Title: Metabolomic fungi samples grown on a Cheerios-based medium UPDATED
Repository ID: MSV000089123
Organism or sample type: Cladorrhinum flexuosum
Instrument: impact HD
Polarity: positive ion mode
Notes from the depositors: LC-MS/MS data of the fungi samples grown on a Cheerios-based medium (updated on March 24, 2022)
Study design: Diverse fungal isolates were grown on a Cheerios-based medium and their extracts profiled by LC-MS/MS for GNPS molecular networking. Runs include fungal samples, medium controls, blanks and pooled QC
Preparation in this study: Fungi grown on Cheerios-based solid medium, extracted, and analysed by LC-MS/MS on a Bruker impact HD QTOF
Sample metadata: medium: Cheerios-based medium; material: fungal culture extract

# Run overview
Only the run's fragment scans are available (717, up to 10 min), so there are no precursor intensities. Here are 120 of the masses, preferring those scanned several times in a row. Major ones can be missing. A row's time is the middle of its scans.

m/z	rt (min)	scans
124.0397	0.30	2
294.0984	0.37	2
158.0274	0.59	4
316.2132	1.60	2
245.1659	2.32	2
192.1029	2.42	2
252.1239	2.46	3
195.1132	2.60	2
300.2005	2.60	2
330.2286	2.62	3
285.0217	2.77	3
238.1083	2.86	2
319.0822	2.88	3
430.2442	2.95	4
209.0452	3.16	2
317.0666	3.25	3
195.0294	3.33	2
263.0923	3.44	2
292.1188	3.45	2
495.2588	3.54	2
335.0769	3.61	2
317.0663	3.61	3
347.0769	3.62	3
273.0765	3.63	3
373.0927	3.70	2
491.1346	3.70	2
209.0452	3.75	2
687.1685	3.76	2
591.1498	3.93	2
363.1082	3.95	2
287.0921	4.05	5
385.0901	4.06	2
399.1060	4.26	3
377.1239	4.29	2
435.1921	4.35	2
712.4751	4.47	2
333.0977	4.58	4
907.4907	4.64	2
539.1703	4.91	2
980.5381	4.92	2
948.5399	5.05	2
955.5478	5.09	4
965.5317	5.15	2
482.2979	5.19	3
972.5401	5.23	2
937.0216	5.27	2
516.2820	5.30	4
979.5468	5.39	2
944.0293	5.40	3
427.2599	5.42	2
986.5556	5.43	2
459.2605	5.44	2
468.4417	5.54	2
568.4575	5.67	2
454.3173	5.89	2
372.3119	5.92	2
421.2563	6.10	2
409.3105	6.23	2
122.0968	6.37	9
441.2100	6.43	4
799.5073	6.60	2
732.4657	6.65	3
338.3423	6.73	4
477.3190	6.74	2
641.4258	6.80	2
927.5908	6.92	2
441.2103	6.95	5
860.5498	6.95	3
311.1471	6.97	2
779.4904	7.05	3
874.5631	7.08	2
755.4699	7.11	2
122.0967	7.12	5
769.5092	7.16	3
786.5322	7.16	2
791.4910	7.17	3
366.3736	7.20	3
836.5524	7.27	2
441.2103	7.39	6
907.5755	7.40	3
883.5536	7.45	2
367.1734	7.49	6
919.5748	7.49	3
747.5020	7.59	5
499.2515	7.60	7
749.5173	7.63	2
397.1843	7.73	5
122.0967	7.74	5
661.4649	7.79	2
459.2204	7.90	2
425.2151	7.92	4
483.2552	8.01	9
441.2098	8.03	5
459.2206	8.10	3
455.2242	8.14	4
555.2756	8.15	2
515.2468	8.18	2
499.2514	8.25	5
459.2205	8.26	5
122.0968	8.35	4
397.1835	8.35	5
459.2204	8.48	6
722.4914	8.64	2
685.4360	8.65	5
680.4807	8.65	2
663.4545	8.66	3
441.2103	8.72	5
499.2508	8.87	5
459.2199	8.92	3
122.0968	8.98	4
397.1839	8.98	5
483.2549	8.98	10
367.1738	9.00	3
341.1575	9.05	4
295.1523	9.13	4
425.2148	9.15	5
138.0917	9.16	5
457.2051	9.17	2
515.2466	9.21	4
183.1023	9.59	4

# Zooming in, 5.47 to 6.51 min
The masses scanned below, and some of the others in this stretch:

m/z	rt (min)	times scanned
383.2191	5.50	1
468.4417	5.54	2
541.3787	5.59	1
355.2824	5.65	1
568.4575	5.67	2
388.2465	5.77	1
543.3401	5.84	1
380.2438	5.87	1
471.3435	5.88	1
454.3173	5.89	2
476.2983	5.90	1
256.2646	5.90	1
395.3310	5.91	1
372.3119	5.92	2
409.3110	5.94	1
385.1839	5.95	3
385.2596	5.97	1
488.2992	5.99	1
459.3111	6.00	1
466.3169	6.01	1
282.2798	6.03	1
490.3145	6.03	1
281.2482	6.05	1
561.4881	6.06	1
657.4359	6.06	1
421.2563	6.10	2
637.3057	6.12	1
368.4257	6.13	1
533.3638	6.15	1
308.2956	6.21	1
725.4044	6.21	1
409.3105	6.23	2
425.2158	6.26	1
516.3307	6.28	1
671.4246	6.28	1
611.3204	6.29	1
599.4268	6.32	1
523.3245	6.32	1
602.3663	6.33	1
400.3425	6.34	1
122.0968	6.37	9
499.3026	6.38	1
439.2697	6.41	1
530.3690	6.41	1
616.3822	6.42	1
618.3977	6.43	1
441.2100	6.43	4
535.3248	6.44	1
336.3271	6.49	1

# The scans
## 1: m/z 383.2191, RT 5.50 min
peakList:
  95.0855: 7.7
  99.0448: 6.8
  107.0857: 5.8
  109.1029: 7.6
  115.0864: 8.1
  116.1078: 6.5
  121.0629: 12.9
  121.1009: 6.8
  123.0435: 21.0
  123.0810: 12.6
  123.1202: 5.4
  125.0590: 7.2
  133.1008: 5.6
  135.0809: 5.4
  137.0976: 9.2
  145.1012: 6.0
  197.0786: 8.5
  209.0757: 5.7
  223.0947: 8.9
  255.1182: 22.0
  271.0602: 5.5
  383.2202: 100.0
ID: Tentative composition C22H32NaO4+. This scan alone may not settle the call.
Ranked candidates for C22H32O4 [M+Na]+: 11,17-dihydroxy-6-methylpregn-4-ene-3,20-dione, CC(=O)C1(O)CCC2C3CC(C)C4=CC(=O)CCC4(C)C3C(O)CC21C (28%); other (72%)
Peak assignments: 383.2202 C22H32NaO4+ (precursor); 223.0947 C10H16NaO4+; 197.0786 C8H14NaO4+; 145.1012 C11H13+; 137.0976 C9H13O+; 135.0809 C9H11O+; 133.1008 C10H13+; 121.1009 C9H13+; 121.0629 C6H10NaO+; 107.0857 C8H11+; 99.0448 C5H7O2+; 95.0855 C7H11+

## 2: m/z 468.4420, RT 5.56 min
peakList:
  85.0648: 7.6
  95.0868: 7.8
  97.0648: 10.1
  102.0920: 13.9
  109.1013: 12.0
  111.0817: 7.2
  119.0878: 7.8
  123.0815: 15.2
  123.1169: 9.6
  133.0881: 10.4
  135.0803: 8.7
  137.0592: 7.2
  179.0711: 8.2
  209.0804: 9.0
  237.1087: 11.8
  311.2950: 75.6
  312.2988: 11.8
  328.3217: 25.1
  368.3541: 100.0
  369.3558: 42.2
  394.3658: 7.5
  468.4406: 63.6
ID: Tentative composition C29H58NO3+.
Ranked candidates for C29H57NO3 [M+H]+: CCCCCCCCCCCCCCCCCC(=O)OCCN1C(C)(C)CC(O)CC1(C)C (15%); other (85%)
Peak assignments: 468.4406 C29H58NO3+ (precursor); 368.3541 C23H46NO2+; 328.3217 C20H42NO2+; 311.2950 C20H39O2+; 135.0803 C9H11O+; 123.1169 C9H15+; 111.0817 C7H11O+; 109.1013 C8H13+; 102.0920 C5H12NO+; 97.0648 C6H9O+; 95.0868 C7H11+; 85.0648 C5H9O+

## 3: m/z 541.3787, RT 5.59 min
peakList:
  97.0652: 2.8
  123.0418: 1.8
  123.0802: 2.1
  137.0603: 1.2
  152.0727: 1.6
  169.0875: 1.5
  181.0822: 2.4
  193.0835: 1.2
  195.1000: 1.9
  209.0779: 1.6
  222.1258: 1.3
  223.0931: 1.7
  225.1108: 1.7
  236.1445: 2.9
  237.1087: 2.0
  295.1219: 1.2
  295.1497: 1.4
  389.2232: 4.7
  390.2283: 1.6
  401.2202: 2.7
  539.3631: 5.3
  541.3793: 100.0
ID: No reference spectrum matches. No formula scored well. Fragments with one fitting formula: 97.0652 C6H9O+.

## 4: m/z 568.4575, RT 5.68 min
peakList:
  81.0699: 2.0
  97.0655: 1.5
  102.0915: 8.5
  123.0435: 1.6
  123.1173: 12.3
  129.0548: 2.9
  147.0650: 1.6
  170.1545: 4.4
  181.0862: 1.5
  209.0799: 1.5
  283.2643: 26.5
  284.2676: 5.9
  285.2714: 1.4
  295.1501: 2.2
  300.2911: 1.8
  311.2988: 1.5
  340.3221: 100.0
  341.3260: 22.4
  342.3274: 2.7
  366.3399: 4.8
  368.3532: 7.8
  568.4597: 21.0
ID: C33H62NO6+; most likely C33H61NO6 as [M+H]+. No structure assigned. This scan alone may not settle the call.
Ranked candidates for C33H61NO6 [M+H]+: CCCCCCCCCCCCCCCCCC(=O)OCCN1C(C)(C)CC(OC(=O)CCC(=O)O)CC1(C)C (in silico) (15%); other (85%)
Peak assignments: 568.4597 C33H62NO6+ (precursor); 368.3532 C23H46NO2+; 340.3221 C21H42NO2+; 283.2643 C18H35O2+; 170.1545 C10H20NO+; 123.1173 C9H15+; 102.0915 C5H12NO+

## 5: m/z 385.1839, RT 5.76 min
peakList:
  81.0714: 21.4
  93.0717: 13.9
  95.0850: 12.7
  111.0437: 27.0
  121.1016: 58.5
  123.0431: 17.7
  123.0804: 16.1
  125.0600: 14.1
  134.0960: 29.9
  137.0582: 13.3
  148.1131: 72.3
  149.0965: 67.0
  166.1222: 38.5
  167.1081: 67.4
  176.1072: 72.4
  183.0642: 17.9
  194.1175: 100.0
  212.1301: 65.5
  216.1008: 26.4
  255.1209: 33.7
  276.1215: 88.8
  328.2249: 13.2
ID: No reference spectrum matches. No formula scored well. Fragments with one fitting formula: 149.0965 C10H13O+, 148.1131 C10H14N+, 125.0600 C7H9O2+, 121.1016 C9H13+.

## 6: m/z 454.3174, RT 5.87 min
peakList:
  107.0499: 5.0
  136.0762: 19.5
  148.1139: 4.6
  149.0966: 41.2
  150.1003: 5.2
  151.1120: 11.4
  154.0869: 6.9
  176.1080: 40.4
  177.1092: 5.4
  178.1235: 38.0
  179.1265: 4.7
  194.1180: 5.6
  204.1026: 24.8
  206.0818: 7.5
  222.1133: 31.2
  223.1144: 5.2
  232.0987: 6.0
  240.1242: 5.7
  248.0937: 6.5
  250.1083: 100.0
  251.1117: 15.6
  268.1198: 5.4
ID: Tentative composition C25H44NO6+. Another ion of the same compound would help confirm this.
Peak assignments: 268.1198 C13H18NO5+; 248.0937 C13H14NO4+; 240.1242 C12H18NO4+; 232.0987 C13H14NO3+; 222.1133 C12H16NO3+; 206.0818 C11H12NO3+; 204.1026 C12H14NO2+; 194.1180 C11H16NO2+; 178.1235 C11H16NO+; 176.1080 C11H14NO+; 154.0869 C8H12NO2+; 151.1120 C10H15O+; 149.0966 C10H13O+; 136.0762 C8H10NO+; 107.0499 C7H7O+

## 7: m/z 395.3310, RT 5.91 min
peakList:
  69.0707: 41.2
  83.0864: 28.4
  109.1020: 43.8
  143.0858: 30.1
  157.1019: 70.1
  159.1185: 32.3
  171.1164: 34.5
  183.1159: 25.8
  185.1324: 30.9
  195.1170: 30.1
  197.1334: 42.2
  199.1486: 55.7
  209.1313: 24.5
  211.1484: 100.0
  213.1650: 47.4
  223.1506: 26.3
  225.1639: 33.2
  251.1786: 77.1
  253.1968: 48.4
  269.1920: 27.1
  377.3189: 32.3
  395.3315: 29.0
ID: Ion formula C28H43O+; adduct and structure open.
Ranked candidates: Cerevisterol, CC(C)C(C)C=CC(C)C1CCC2C3=CC(O)C4(O)CC(O)CCC4(C)C3CCC21C as [M+H-2H2O]+ (20%); ergosta-5,7,22,24(28)-tetraen-3beta-ol, C=C(C=CC(C)C1CCC2C3=CC=C4CC(O)CCC4(C)C3CCC21C)C(C)C as [M+H]+ (14%); 2beta,3beta,12alpha-trihydroxyergosta-7,22-diene, CC(C)C(C)C=CC(C)C1CCC2C3=CCC4CC(O)C(O)CC4(C)C3CC(O)C21C as [M+H-2H2O]+ (6%); other (60%)
Peak assignments: 395.3315 C28H43O+ (precursor); 269.1920 C19H25O+; 253.1968 C19H25+; 225.1639 C17H21+; 213.1650 C16H21+; 211.1484 C16H19+; 199.1486 C15H19+; 197.1334 C15H17+; 195.1170 C15H15+; 185.1324 C14H17+; 157.1019 C12H13+; 143.0858 C11H11+; 109.1020 C8H13+; 83.0864 C6H11+; 69.0707 C5H9+

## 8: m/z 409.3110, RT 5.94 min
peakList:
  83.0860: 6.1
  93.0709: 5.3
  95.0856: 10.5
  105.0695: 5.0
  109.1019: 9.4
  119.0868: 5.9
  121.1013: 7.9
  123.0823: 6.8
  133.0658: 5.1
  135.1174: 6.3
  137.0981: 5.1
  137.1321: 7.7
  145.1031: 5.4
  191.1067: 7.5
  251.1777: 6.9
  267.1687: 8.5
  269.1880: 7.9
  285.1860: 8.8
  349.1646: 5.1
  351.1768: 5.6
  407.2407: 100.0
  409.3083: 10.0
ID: Tentative composition C28H41O2+. This scan alone may not settle the call. Some main peaks are unassigned, so the spectrum may be mixed.

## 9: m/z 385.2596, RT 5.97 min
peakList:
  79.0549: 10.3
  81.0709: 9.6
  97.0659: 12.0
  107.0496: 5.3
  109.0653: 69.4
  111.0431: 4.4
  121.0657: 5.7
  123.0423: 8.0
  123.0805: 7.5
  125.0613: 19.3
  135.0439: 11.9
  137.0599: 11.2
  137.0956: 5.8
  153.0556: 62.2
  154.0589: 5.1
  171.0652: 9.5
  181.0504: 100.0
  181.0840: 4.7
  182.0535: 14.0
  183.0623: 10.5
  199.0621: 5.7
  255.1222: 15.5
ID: C21H37O6+; most likely C21H36O6 as [M+H]+. No structure assigned.
Ranked candidates for C21H36O6 [M+H]+: tributyl cyclohexane-1,2,3-tricarboxylate, CCCCOC(=O)C1CCCC(C(=O)OCCCC)C1C(=O)OCCCC (11%); tributyl cyclohexane-1,2,4-tricarboxylate, CCCCOC(=O)C1CCC(C(=O)OCCCC)C(C(=O)OCCCC)C1 (7%); tributyl cyclohexane-1,3,5-tricarboxylate, CCCCOC(=O)C1CC(C(=O)OCCCC)CC(C(=O)OCCCC)C1 (4%); tris(2-methylpropyl) cyclohexane-1,2,3-tricarboxylate, CC(C)COC(=O)C1CCCC(C(=O)OCC(C)C)C1C(=O)OCC(C)C (3%); other (75%)
Peak assignments: 181.0504 C9H9O4+; 171.0652 C8H11O4+; 153.0556 C8H9O3+; 135.0439 C8H7O2+; 121.0657 C8H9O+; 109.0653 C7H9O+; 107.0496 C7H7O+; 97.0659 C6H9O+; 81.0709 C6H9+; 79.0549 C6H7+

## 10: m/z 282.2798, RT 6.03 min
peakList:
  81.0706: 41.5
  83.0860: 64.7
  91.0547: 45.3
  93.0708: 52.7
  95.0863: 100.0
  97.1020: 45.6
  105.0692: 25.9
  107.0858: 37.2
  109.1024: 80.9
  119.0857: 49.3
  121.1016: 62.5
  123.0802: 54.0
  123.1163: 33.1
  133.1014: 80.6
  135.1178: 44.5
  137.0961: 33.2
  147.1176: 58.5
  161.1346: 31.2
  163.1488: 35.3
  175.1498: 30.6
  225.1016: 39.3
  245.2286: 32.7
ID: Ion formula C18H36NO+; adduct and structure open.
Peak assignments: 147.1176 C11H15+; 137.0961 C9H13O+; 135.1178 C10H15+; 133.1014 C10H13+; 123.1163 C9H15+; 121.1016 C9H13+; 119.0857 C9H11+; 109.1024 C8H13+; 107.0858 C8H11+; 97.1020 C7H13+; 95.0863 C7H11+; 93.0708 C7H9+; 91.0547 C7H7+; 83.0860 C6H11+; 81.0706 C6H9+

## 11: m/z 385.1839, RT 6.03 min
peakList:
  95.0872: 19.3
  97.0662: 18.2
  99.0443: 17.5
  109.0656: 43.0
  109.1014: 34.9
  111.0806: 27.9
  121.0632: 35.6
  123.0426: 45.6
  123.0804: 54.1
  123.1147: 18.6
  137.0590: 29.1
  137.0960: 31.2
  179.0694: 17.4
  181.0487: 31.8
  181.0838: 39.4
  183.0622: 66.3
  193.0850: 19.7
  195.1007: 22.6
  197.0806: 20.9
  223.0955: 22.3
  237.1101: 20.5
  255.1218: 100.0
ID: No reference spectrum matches. No formula scored well. Fragments with one fitting formula: 111.0806 C7H11O+, 109.1014 C8H13+, 109.0656 C7H9O+, 99.0443 C5H7O2+.

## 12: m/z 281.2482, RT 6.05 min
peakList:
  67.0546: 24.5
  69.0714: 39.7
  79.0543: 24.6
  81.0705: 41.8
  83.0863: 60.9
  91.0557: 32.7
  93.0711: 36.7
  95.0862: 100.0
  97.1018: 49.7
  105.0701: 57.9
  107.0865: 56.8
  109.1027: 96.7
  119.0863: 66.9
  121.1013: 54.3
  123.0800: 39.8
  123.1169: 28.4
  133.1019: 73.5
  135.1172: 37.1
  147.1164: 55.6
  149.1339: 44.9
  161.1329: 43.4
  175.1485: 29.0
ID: Ion formula C18H33O2+; adduct and structure open.
Peak assignments: 149.1339 C11H17+; 147.1164 C11H15+; 135.1172 C10H15+; 133.1019 C10H13+; 123.1169 C9H15+; 121.1013 C9H13+; 119.0863 C9H11+; 107.0865 C8H11+; 105.0701 C8H9+; 97.1018 C7H13+; 95.0862 C7H11+; 93.0711 C7H9+; 83.0863 C6H11+; 81.0705 C6H9+; 79.0543 C6H7+; 67.0546 C5H7+

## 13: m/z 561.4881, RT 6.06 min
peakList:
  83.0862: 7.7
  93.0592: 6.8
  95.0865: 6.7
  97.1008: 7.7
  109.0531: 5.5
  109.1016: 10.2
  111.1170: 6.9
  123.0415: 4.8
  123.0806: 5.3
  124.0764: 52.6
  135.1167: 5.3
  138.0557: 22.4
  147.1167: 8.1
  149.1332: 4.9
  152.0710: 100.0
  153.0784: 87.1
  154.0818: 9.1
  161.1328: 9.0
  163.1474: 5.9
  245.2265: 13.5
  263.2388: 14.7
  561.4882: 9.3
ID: Ion formula C36H65O4+; adduct and structure open. This scan alone may not settle the call. Some main peaks are unassigned, so the spectrum may be mixed.

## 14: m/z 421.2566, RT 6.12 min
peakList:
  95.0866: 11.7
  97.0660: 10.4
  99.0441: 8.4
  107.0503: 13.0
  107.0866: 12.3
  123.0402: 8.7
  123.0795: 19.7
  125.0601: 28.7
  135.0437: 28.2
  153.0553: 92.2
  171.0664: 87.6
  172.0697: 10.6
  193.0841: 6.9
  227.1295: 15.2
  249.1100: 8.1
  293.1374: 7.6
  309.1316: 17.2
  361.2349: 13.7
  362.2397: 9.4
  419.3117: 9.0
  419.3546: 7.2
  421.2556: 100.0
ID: Tentative composition C22H38NaO6+.
Peak assignments: 421.2556 C22H38NaO6+ (precursor); 361.2349 C20H34NaO4+ (C2H4O2 lost); 309.1316 C14H22NaO6+; 293.1374 C14H22NaO5+; 249.1100 C12H18NaO4+; 227.1295 C12H19O4+; 193.0841 C9H14NaO3+; 171.0664 C8H11O4+; 153.0553 C8H9O3+; 135.0437 C8H7O2+; 125.0601 C7H9O2+; 107.0866 C8H11+; 107.0503 C7H7O+; 99.0441 C5H7O2+; 97.0660 C6H9O+; 95.0866 C7H11+

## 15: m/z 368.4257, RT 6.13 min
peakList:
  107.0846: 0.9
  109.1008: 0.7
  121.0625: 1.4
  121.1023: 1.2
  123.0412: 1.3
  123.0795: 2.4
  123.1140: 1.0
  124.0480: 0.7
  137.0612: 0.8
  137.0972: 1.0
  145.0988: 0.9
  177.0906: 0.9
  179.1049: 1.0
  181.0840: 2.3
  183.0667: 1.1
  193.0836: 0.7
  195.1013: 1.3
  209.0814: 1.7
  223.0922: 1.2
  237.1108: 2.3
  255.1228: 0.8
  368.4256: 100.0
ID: Tentative composition C25H54N+.

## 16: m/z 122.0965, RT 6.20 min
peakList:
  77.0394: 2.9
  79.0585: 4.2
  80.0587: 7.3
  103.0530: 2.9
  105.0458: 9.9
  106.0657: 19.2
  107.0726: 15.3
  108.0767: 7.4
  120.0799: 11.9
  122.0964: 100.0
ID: Ion formula C8H12N+; adduct and structure open. This scan alone may not settle the call.

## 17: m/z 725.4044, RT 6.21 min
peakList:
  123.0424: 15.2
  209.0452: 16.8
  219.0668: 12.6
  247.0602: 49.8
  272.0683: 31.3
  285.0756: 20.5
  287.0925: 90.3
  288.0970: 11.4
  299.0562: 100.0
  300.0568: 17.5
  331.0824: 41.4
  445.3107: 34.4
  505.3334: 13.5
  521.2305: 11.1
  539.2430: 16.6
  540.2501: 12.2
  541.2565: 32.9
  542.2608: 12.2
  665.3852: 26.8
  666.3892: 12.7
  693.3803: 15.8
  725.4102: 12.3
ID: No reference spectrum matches. Formula candidates: C43H58NaO8+ 0.12. Precursor loses CH4O to 693.3803, C2H4O2 to 665.3852.

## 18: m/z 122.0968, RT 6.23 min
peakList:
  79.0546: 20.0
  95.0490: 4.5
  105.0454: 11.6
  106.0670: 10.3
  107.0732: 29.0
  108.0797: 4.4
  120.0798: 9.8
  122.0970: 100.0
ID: C8H12N+; most likely C8H11N as [M+H]+. No structure assigned. This scan alone may not settle the call.
Ranked candidates for C8H11N [M+H]+: 2,4,6-Trimethylpyridine, Cc1cc(C)nc(C)c1 (17%); 3,5-Xylidine, Cc1cc(C)cc(N)c1 (3%); 2,3-Xylidine, Cc1cccc(N)c1C (3%); 2,4-Dimethylaniline, Cc1ccc(N)c(C)c1 (3%); other (74%)
Peak assignments: 122.0970 C8H12N+ (precursor); 107.0732 C7H9N+•; 79.0546 C6H7+ (C2H5N lost)

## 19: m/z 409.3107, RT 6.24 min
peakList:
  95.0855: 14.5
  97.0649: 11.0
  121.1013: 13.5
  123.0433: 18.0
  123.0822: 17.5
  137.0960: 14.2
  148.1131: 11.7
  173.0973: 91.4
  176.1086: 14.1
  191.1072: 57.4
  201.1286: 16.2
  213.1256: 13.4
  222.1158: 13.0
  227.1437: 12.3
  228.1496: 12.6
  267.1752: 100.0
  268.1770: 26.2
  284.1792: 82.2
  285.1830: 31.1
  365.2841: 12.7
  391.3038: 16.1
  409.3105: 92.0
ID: Tentative composition C28H41O2+.
Peak assignments: 409.3105 C28H41O2+ (precursor); 365.2841 C26H37O+ (C2H4O lost); 284.1792 C19H24O2+•; 267.1752 C19H23O+; 227.1437 C16H19O+; 201.1286 C14H17O+; 191.1072 C12H15O2+; 173.0973 C12H13O+; 137.0960 C9H13O+; 121.1013 C9H13+; 97.0649 C6H9O+; 95.0855 C7H11+

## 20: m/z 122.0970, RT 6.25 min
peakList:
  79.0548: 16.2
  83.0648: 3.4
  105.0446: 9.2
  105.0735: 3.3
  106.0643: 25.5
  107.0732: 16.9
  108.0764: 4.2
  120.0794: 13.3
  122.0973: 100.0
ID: Ion formula C8H12N+; adduct and structure open. This scan alone may not settle the call.

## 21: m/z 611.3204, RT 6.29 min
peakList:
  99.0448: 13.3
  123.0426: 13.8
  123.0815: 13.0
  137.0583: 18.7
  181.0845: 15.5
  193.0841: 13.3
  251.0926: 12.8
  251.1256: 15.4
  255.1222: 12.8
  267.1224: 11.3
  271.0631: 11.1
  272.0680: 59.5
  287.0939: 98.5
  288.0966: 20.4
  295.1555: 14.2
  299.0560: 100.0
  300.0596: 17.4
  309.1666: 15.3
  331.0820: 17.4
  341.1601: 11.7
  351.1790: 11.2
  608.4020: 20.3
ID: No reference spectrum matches. No formula scored well. Fragments with one fitting formula: 99.0448 C5H7O2+.

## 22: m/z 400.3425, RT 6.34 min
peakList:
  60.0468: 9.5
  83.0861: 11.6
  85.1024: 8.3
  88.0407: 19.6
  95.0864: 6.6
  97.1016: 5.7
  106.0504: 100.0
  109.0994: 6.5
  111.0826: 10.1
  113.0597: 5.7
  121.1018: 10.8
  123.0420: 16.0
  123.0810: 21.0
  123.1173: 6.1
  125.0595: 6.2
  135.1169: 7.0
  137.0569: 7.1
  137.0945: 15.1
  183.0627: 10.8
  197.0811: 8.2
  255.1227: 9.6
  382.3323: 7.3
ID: Ion formula C23H46NO4+; adduct and structure open.
Peak assignments: 382.3323 C23H44NO3+ (H2O lost); 135.1169 C10H15+; 125.0595 C7H9O2+; 123.1173 C9H15+; 121.1018 C9H13+; 113.0597 C6H9O2+; 106.0504 C3H8NO3+; 97.1016 C7H13+; 95.0864 C7H11+; 85.1024 C6H13+; 83.0861 C6H11+

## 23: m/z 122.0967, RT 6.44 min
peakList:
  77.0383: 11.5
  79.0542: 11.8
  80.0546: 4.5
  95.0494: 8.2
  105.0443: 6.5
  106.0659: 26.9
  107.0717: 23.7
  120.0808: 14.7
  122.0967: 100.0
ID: C8H12N+; most likely C8H11N as [M+H]+. No structure assigned.

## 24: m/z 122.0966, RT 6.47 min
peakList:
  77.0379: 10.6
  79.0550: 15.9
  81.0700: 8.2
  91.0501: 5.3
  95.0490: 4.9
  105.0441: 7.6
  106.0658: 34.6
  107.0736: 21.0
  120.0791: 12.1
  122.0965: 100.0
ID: C8H12N+; most likely C8H11N as [M+H]+. No structure assigned.
Ranked candidates for C8H11N [M+H]+: 2,4,6-Trimethylpyridine, Cc1cc(C)nc(C)c1 (21%); 3,5-Xylidine, Cc1cc(C)cc(N)c1 (4%); 2,3-Xylidine, Cc1cccc(N)c1C (3%); 2,4-Dimethylaniline, Cc1ccc(N)c(C)c1 (3%); other (69%)
Peak assignments: 122.0965 C8H12N+ (precursor); 107.0736 C7H9N+•; 106.0658 C7H8N+ (CH4 lost); 81.0700 C6H9+ (C2H3N lost); 79.0550 C6H7+ (C2H5N lost); 77.0379 C6H5+ (C2H7N lost)

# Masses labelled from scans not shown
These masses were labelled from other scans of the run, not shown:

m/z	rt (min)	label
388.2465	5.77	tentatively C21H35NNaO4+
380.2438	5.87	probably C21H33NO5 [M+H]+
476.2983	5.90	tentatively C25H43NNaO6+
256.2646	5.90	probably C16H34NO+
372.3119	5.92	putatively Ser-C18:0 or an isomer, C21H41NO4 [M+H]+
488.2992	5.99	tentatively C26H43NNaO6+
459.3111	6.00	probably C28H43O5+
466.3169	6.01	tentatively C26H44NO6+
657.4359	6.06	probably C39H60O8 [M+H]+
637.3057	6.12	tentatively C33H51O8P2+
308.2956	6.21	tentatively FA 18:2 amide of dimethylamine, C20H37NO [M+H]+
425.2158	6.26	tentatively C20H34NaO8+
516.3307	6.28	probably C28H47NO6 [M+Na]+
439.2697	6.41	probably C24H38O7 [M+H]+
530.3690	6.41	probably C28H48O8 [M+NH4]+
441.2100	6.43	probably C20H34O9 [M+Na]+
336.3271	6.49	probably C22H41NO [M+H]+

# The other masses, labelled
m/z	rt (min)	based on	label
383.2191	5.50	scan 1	tentatively C22H32NaO4+
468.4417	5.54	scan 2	tentatively C29H58NO3+
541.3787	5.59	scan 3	no label
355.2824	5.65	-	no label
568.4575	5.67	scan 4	probably C33H61NO6 [M+H]+
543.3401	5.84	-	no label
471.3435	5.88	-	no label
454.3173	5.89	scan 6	tentatively C25H44NO6+
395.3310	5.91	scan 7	C28H43O+
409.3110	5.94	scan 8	tentatively C28H41O2+ (the spectrum may be mixed)
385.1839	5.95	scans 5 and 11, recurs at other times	no label (perhaps background, or a peak's tail)
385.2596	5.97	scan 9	probably C21H36O6 [M+H]+
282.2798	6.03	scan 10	C18H36NO+
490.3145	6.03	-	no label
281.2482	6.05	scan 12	C18H33O2+
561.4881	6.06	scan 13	probably C36H65O4+ (the spectrum may be mixed)
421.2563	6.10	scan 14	tentatively C22H38NaO6+
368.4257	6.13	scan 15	tentatively C25H54N+
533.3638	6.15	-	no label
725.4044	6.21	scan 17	no label
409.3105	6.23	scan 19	tentatively C28H41O2+
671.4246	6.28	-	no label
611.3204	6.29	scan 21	no label
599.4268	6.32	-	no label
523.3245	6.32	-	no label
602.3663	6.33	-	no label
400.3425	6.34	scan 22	C23H46NO4+
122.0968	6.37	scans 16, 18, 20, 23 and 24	probably C8H11N [M+H]+
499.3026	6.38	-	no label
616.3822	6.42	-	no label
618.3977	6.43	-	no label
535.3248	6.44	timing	probably [M+Na]+ of the molecule that gives 530.3690 (C28H48O8)

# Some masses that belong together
- At 6.41 min, 2 masses probably come from one molecule, C28H48O8: 530.3690 [M+NH4]+ and 535.3248 [M+Na]+.